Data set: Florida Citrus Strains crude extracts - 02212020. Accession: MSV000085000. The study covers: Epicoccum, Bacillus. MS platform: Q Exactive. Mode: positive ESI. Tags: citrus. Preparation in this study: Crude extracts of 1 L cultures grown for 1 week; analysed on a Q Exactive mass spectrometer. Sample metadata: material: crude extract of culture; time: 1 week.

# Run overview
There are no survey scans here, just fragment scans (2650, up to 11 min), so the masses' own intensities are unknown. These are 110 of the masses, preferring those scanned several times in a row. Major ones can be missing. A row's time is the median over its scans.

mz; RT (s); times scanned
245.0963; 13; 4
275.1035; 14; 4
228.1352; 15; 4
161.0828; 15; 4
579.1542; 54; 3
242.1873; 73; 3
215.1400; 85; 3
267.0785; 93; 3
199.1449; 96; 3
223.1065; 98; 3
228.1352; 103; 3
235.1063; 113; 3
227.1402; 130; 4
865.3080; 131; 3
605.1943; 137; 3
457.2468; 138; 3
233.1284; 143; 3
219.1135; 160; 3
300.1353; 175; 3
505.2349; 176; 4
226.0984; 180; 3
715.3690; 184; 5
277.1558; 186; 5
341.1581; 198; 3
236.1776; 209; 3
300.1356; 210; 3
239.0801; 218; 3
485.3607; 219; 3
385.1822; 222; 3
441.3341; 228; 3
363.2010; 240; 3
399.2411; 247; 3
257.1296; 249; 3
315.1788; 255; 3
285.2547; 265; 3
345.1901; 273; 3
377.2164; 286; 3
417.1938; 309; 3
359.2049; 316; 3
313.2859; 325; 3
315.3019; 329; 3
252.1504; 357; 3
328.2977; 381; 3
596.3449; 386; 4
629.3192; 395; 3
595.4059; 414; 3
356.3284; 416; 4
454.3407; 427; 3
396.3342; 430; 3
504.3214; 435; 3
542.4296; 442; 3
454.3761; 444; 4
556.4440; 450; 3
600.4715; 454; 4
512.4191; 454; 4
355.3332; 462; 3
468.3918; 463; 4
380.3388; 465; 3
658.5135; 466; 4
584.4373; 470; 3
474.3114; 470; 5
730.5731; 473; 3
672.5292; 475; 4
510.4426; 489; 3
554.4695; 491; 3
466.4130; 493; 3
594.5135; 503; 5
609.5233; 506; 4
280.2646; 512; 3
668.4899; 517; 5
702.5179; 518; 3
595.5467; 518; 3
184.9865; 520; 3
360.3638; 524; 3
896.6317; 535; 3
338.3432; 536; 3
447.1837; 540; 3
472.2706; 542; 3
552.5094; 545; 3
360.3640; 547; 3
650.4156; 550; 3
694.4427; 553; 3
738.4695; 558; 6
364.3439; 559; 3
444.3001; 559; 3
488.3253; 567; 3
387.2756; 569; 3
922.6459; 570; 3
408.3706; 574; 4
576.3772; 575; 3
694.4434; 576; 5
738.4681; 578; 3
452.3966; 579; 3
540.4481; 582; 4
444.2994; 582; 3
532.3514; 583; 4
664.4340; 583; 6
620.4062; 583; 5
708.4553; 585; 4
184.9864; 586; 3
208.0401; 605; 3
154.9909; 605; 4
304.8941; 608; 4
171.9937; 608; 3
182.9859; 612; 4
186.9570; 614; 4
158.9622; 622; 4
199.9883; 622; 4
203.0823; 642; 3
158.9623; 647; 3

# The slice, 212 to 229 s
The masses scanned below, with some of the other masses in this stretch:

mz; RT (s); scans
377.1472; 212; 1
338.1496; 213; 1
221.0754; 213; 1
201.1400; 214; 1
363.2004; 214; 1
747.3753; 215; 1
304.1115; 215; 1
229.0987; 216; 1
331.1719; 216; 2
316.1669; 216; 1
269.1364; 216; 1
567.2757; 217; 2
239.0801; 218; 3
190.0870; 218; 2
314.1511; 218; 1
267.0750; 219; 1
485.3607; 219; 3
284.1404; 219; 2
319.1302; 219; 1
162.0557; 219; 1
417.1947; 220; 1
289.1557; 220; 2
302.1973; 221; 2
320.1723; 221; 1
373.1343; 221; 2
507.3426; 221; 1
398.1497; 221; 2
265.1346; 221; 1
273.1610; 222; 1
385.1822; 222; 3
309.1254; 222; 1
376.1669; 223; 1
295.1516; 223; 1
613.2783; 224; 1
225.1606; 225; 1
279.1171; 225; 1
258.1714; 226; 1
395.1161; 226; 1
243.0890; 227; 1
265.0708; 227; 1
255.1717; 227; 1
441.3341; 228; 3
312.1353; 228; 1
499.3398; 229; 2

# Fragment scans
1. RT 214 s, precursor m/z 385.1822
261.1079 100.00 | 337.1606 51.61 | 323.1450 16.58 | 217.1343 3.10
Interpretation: Tentative composition C13H26N6NaO6+. Confidence 0.67.
Fragment ions: 337.1606 C12H22N6NaO4+ loss of CH4O2 | 323.1450 C11H20N6NaO4+ loss of C2H6O2 | 261.1079 C8H18N2NaO6+
Ranked candidates for C13H26N6O6 [M+Na]+: 0.32 COCN(COC)c1nc(N(CO)CO)nc(N(COC)COC)n1 | 0.12 COCN(CO)c1nc(N(CO)COC)nc(N(COC)COC)n1 | 0.56 other

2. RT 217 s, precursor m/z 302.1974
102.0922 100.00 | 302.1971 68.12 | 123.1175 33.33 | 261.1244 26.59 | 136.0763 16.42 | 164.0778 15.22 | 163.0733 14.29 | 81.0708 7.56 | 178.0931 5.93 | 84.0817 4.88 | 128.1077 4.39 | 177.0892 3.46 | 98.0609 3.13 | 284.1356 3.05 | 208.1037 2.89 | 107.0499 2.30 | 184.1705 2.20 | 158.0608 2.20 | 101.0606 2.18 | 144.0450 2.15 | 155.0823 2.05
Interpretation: Likely formula C15H27NO5 ([M+H]+, ion C15H28NO5+). Confidence 0.76.
Fragment ions: 302.1971 precursor | 136.0763 C8H10NO+ | 128.1077 C7H14NO+ | 123.1175 C9H15+ | 102.0922 C5H12NO+ | 84.0817 C5H10N+ | 81.0708 C6H9+

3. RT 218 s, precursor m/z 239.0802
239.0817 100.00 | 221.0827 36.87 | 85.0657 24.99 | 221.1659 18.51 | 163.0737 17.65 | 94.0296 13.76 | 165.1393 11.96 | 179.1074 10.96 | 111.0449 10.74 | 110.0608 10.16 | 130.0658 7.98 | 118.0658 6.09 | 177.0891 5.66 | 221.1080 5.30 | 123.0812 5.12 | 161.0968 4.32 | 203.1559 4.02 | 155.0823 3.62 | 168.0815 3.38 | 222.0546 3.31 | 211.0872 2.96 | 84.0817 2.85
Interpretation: Composition C12H12N2NaO2+; not identified further. This ion alone may not settle the call.

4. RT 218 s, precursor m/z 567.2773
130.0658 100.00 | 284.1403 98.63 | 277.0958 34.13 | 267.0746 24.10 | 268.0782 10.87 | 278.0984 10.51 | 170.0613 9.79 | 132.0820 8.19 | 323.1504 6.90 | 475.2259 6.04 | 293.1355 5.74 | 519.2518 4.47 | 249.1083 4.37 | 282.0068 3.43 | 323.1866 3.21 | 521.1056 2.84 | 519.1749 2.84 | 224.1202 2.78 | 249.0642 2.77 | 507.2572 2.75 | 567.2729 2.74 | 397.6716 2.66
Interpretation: The ion at 284.1403 would be the monomer if this is a proton-bound dimer. Fragments with one fitting formula: 132.0820 C9H10N+, 130.0658 C9H8N+.

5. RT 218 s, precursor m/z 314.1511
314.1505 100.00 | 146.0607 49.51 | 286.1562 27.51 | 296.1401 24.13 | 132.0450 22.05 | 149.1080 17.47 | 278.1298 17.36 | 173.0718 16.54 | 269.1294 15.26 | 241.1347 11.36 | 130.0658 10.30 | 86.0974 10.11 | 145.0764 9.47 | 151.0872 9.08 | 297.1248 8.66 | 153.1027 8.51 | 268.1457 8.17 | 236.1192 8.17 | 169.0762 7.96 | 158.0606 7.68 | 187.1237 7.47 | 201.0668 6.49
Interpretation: Composition C17H20N3O3+; not identified further. Confidence 1.00.
Fragment ions: 314.1505 precursor | 297.1248 C17H17N2O3+ loss of NH3 | 296.1401 C17H18N3O2+ loss of H2O | 286.1562 C16H20N3O2+ loss of CO | 278.1298 C17H16N3O+ loss of 2 H2O | 269.1294 C16H17N2O2+ loss of CH3NO | 268.1457 C16H18N3O+ loss of CH2O2 | 241.1347 C15H17N2O+ loss of C2H3NO2 | 236.1192 C15H14N3+ loss of C2H6O3 | 201.0668 C11H9N2O2+ | 187.1237 C12H15N2+ | 173.0718 C10H9N2O+ | 169.0762 C11H9N2+ | 158.0606 C10H8NO+ | 153.1027 C8H13N2O+ | 151.0872 C8H11N2O+ | 149.1080 C9H13N2+ | 146.0607 C9H8NO+ | 145.0764 C9H9N2+ | 132.0450 C8H6NO+ | 130.0658 C9H8N+ | 86.0974 C5H12N+

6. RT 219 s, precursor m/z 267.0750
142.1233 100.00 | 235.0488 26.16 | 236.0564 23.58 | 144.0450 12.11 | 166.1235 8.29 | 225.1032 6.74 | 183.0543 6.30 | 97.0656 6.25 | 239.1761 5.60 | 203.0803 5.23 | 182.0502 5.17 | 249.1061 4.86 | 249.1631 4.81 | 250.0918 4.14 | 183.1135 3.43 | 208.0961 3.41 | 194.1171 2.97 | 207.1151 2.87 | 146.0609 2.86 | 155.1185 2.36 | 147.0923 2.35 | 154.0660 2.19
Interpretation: Neutral losses: CH4O to 235.0488. Fragments with one fitting formula: 97.0656 C6H9O+. Ranked ion formulas (unconfirmed): C8H16N2O6P+ 0.14.

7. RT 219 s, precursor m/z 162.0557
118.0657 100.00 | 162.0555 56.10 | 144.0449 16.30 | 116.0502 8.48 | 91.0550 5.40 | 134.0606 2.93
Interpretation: Neutral formula C9H7NO2 ([M+H]+); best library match Indole-3-carboxylic acid, SMILES O=C(O)c1c[nH]c2ccccc12.
Fragment ions: 162.0555 precursor | 144.0449 C9H6NO+ loss of H2O | 134.0606 C8H8NO+ loss of CO | 118.0657 C8H8N+ loss of CO2 | 116.0502 C8H6N+ loss of CH2O2 | 91.0550 C7H7+ loss of C2HNO2

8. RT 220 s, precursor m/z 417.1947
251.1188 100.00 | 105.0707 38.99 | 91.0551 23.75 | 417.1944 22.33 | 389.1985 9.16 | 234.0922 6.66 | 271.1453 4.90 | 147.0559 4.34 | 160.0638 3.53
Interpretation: Composition C24H25N4O3+; not identified further. Confidence 0.94.
Fragment ions: 417.1944 precursor | 389.1985 C23H25N4O2+ loss of CO | 271.1453 C16H19N2O2+ | 251.1188 C16H15N2O+ | 234.0922 C16H12NO+ | 147.0559 C8H7N2O+ | 105.0707 C8H9+ | 91.0551 C7H7+

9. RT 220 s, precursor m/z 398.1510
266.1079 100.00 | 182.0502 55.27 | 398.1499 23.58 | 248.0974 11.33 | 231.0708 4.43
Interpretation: [M+H]+ of C16H23N5O5S, probably 2-Methylthioribosyl-trans-zeatin, CSc1nc(NCC=C(C)CO)c2ncn(C3OC(CO)C(O)C3O)c2n1. Confidence 0.71.
Fragment ions: 398.1499 precursor | 266.1079 C11H16N5OS+ | 182.0502 C6H8N5S+
Ranked candidates for C16H23N5O5S [M+H]+: 0.71 2-Methylthioribosyl-trans-zeatin, CSc1nc(NCC=C(C)CO)c2ncn(C3OC(CO)C(O)C3O)c2n1 | 0.29 other

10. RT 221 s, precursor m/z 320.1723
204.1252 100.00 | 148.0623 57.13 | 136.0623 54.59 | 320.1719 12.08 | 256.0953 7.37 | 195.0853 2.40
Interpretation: Likely formula C15H21N5O3 ([M+H]+, ion C15H22N5O3+). Confidence 0.99.
Fragment ions: 320.1719 precursor | 204.1252 C10H14N5+ | 148.0623 C6H6N5+ | 136.0623 C5H6N5+

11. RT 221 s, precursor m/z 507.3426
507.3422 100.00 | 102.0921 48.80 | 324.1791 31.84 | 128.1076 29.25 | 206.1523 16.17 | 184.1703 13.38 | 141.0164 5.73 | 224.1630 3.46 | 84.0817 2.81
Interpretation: Tentative composition C26H48N2NaO6+. Confidence 0.58.
Fragment ions: 507.3422 precursor | 324.1791 C15H27NNaO5+ | 224.1630 C11H23NNaO2+ | 206.1523 C11H21NNaO+ | 184.1703 C11H22NO+ | 141.0164 C4H6NaO4+ | 128.1076 C7H14NO+ | 102.0921 C5H12NO+ | 84.0817 C5H10N+
Ranked candidates for C26H48N2O6 [M+Na]+: 0.46 CC1(C)CC(OC(=O)CCC(=O)OC2CC(C)(C)N(CCO)C(C)(C)C2)CC(C)(C)N1CCO | 0.54 other

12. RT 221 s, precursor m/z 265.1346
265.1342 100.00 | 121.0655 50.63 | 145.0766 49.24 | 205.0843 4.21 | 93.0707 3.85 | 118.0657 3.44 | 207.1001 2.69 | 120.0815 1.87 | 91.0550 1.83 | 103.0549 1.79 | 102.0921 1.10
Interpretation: Likely formula C17H16N2O ([M+H]+, ion C17H17N2O+). Confidence 0.90.
Fragment ions: 265.1342 precursor | 145.0766 C9H9N2+ | 121.0655 C8H9O+ | 118.0657 C8H8N+ | 93.0707 C7H9+
Ranked candidates for C17H16N2O [M+H]+: 0.13 Oc1ccc(CCN=Cc2c[nH]c3ccccc23)cc1 (in silico) | 0.87 other

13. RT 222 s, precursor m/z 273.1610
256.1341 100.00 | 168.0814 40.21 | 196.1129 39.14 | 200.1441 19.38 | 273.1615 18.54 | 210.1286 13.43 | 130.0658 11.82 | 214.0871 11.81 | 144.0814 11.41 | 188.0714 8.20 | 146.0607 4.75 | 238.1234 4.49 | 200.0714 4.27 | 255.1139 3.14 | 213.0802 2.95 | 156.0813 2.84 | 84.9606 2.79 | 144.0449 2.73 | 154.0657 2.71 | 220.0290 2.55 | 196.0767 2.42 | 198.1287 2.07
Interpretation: Likely formula C16H20N2O2 ([M+H]+, ion C16H21N2O2+). Confidence 0.91.
Fragment ions: 273.1615 precursor | 256.1341 C16H18NO2+ loss of NH3 | 238.1234 C16H16NO+ loss of H2O + NH3 | 214.0871 C13H12NO2+ loss of C3H9N | 210.1286 C15H16N+ loss of CH5NO2 | 200.1441 C14H18N+ loss of C2H3NO2 | 200.0714 C12H10NO2+ loss of C4H11N | 196.1129 C14H14N+ loss of C2H7NO2 | 188.0714 C11H10NO2+ loss of C5H11N | 168.0814 C12H10N+ | 146.0607 C9H8NO+ | 144.0814 C10H10N+ | 130.0658 C9H8N+

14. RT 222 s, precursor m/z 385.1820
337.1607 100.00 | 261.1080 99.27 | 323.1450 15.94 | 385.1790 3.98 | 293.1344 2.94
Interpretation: Tentative composition C13H26N6NaO6+. Confidence 0.67.
Fragment ions: 385.1790 precursor | 337.1607 C12H22N6NaO4+ loss of CH4O2 | 323.1450 C11H20N6NaO4+ loss of C2H6O2
Ranked candidates for C13H26N6O6 [M+Na]+: 0.32 COCN(COC)c1nc(N(CO)CO)nc(N(COC)COC)n1 | 0.12 COCN(CO)c1nc(N(CO)COC)nc(N(COC)COC)n1 | 0.56 other

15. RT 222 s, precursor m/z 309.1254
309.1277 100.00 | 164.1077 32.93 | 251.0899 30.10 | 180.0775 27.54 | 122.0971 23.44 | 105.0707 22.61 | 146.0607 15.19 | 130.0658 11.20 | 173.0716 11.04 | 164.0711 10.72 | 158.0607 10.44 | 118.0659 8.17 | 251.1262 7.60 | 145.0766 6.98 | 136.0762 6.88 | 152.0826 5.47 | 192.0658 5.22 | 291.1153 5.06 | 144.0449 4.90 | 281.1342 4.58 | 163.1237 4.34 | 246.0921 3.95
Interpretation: Neutral losses: H2O to 291.1153. Fragments with one fitting formula: 145.0766 C9H9N2+, 136.0762 C8H10NO+, 130.0658 C9H8N+, 122.0971 C8H12N+, 118.0659 C8H8N+, 105.0707 C8H9+.

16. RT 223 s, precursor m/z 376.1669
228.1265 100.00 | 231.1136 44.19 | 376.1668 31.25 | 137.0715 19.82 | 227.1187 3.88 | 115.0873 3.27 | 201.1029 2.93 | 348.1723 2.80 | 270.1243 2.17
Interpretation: Ranked ion formulas (unconfirmed): C22H22N3O3+ 0.89. If right, neutral C22H21N3O3, [M+H]+. Under C22H22N3O3+: peaks explained: 231.1136 C13H15N2O2+, 137.0715 C7H9N2O+.

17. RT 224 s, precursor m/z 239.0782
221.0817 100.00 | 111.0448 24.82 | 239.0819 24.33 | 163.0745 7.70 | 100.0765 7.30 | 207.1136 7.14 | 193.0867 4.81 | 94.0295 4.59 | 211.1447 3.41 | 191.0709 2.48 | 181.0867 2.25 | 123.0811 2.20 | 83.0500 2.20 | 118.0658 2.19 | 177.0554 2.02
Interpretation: Fragments with one fitting formula: 111.0448 C6H7O2+, 100.0765 C5H10NO+.

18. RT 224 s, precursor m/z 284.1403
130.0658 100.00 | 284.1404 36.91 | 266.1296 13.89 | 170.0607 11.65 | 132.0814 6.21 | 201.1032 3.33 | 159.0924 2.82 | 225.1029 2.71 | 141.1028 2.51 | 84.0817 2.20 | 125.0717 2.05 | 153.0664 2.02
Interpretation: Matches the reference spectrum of cyclo(L-Trp-L-Pro). Formula C16H17N3O2, ion [M+H]+, structure O=C1NC(Cc2c[nH]c3ccccc23)C(=O)N2CCCC12.
Fragment ions: 284.1404 precursor | 170.0607 C11H8NO+ | 159.0924 C10H11N2+ tryptophan immonium | 153.0664 C7H9N2O2+ | 132.0814 C9H10N+ | 130.0658 C9H8N+ indolylmethyl (quinolinium) | 125.0717 C6H9N2O+

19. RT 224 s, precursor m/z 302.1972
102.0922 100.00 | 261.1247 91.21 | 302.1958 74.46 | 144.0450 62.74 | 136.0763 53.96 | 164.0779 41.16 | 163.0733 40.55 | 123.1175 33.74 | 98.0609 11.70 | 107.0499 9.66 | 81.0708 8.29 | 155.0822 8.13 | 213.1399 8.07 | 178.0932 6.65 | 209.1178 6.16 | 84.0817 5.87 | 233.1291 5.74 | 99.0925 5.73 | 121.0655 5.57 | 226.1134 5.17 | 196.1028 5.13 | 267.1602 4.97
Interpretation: Fragments with one fitting formula: 123.1175 C9H15+, 102.0922 C5H12NO+, 99.0925 C5H11N2+, 98.0609 C5H8NO+, 84.0817 C5H10N+, 81.0708 C6H9+.

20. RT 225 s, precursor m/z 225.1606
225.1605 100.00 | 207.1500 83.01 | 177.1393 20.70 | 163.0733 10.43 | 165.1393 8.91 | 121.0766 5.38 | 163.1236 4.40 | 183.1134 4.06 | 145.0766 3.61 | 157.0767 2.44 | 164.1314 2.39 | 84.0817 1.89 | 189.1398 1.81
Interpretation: Composition C12H21N2O2+; not identified further. Confidence 0.99.
Fragment ions: 225.1605 precursor | 207.1500 C12H19N2O+ loss of H2O | 183.1134 C9H15N2O2+ loss of C3H6 | 177.1393 C11H17N2+ loss of CH4O2 | 165.1393 C10H17N2+ loss of C2H4O2 | 163.1236 C10H15N2+ loss of C2H6O2 | 145.0766 C9H9N2+ | 121.0766 C7H9N2+

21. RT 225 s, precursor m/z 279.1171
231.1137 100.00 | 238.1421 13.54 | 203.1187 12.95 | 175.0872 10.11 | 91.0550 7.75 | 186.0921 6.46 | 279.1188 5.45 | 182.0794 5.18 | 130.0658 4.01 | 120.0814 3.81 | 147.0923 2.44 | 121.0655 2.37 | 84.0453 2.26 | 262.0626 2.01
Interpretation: Likely formula C14H18N2O2S ([M+H]+, ion C14H19N2O2S+). Confidence 0.98.
Fragment ions: 279.1188 precursor | 231.1137 C13H15N2O2+ loss of CH4S | 203.1187 C12H15N2O+ loss of C2H4OS | 186.0921 C12H12NO+ loss of C2H7NOS | 175.0872 C10H11N2O+ | 130.0658 C9H8N+ | 91.0550 C7H7+
Ranked candidates for C14H18N2O2S [M+H]+: 0.21 3-benzyl-6-(2-methylsulfanylethyl)piperazine-2,5-dione, CSCCC1NC(=O)C(Cc2ccccc2)NC1=O (in silico) | 0.79 other

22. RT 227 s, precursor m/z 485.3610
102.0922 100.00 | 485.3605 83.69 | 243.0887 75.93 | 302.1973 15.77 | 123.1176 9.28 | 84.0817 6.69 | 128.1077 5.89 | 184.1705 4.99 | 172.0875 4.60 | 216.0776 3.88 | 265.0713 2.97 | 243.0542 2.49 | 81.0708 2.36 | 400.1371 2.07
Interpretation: Tentatively CC1(C)CC(OC(=O)CCC(=O)OC2CC(C)(C)N(CCO)C(C)(C)C2)CC(C)(C)N1CCO or a related isomer (C26H48N2O6, [M+H]+). Confidence 0.52.
Fragment ions: 485.3605 precursor | 302.1973 C15H28NO5+ | 184.1705 C11H22NO+ | 128.1077 C7H14NO+ | 123.1176 C9H15+ | 102.0922 C5H12NO+ | 84.0817 C5H10N+
Ranked candidates for C26H48N2O6 [M+H]+: 0.48 CC1(C)CC(OC(=O)CCC(=O)OC2CC(C)(C)N(CCO)C(C)(C)C2)CC(C)(C)N1CCO | 0.04 CCON1C(C)(C)CC(OC(=O)CCC(=O)OC2CC(C)(C)N(OCC)C(C)(C)C2)CC1(C)C | 0.48 other

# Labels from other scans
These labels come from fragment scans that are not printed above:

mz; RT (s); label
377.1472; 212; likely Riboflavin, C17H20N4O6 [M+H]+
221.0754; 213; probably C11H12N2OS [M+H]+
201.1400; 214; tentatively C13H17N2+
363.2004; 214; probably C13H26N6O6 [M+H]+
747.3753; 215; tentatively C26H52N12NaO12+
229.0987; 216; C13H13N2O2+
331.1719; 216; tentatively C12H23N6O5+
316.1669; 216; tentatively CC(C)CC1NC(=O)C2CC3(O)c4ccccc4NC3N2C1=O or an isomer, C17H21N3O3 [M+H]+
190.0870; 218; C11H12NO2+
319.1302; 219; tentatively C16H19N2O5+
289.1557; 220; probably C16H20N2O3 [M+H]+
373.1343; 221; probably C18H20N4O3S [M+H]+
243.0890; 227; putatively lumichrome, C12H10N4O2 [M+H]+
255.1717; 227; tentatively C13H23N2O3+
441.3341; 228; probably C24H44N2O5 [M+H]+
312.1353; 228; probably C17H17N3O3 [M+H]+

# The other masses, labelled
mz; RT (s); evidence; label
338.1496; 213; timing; probably [M+Na]+ of the molecule that gives 316.1669 (tentatively CC(C)CC1NC(=O)C2CC3(O)c4ccccc4NC3N2C1=O or an isomer)
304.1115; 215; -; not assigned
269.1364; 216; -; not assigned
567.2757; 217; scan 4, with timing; probably [2M+H]+ of the molecule that gives 284.1404 (putatively cyclo(L-Trp-L-Pro))
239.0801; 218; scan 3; probably C12H12N2NaO2+
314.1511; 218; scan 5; C17H20N3O3+
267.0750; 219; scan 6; not assigned
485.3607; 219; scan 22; tentatively CC1(C)CC(OC(=O)CCC(=O)OC2CC(C)(C)N(CCO)C(C)(C)C2)CC(C)(C)N1CCO or an isomer, C26H48N2O6 [M+H]+, usually a lab contaminant
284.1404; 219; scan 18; putatively cyclo(L-Trp-L-Pro), C16H17N3O2 [M+H]+
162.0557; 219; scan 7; putatively Indole-3-carboxylic acid, C9H7NO2 [M+H]+
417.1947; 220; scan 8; C24H25N4O3+
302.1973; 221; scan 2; probably C15H27NO5 [M+H]+
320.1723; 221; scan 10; probably C15H21N5O3 [M+H]+
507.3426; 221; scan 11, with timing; probably [M+Na]+ of the molecule that gives 485.3607 (C26H48N2O6), usually a lab contaminant
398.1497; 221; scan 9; likely 2-Methylthioribosyl-trans-zeatin, C16H23N5O5S [M+H]+
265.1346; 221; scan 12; probably C17H16N2O [M+H]+
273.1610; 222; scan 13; probably C16H20N2O2 [M+H]+
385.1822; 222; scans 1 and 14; tentatively C13H26N6NaO6+
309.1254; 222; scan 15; not assigned
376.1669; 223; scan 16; not assigned
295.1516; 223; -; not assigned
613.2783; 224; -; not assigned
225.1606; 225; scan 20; C12H21N2O2+
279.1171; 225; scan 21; probably C14H18N2O2S [M+H]+
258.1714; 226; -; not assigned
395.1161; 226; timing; probably [M+Na]+ of the molecule that gives 373.1343 (C18H20N4O3S)
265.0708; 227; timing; probably [M+Na]+ of the molecule that gives 243.0890 (putatively lumichrome)
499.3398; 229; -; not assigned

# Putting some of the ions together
- At 216 s, 2 masses probably come from one molecule, tentatively CC(C)CC1NC(=O)C2CC3(O)c4ccccc4NC3N2C1=O or an isomer (C17H21N3O3): 316.1669 [M+H]+ and 338.1496 [M+Na]+.
- At 219 s, 2 masses probably come from one molecule, tentatively CC1(C)CC(OC(=O)CCC(=O)OC2CC(C)(C)N(CCO)C(C)(C)C2)CC(C)(C)N1CCO or an isomer (C26H48N2O6), usually a lab contaminant: 485.3607 [M+H]+ and 507.3426 [M+Na]+.
- At 219 s, 2 masses probably come from one molecule, putatively cyclo(L-Trp-L-Pro) (C16H17N3O2): 284.1404 [M+H]+ and 567.2757 [2M+H]+.
- At 221 s, 2 masses probably come from one molecule, C18H20N4O3S: 373.1343 [M+H]+ and 395.1161 [M+Na]+.
- At 227 s, 2 masses probably come from one molecule, putatively lumichrome (C12H10N4O2): 243.0890 [M+H]+ and 265.0708 [M+Na]+.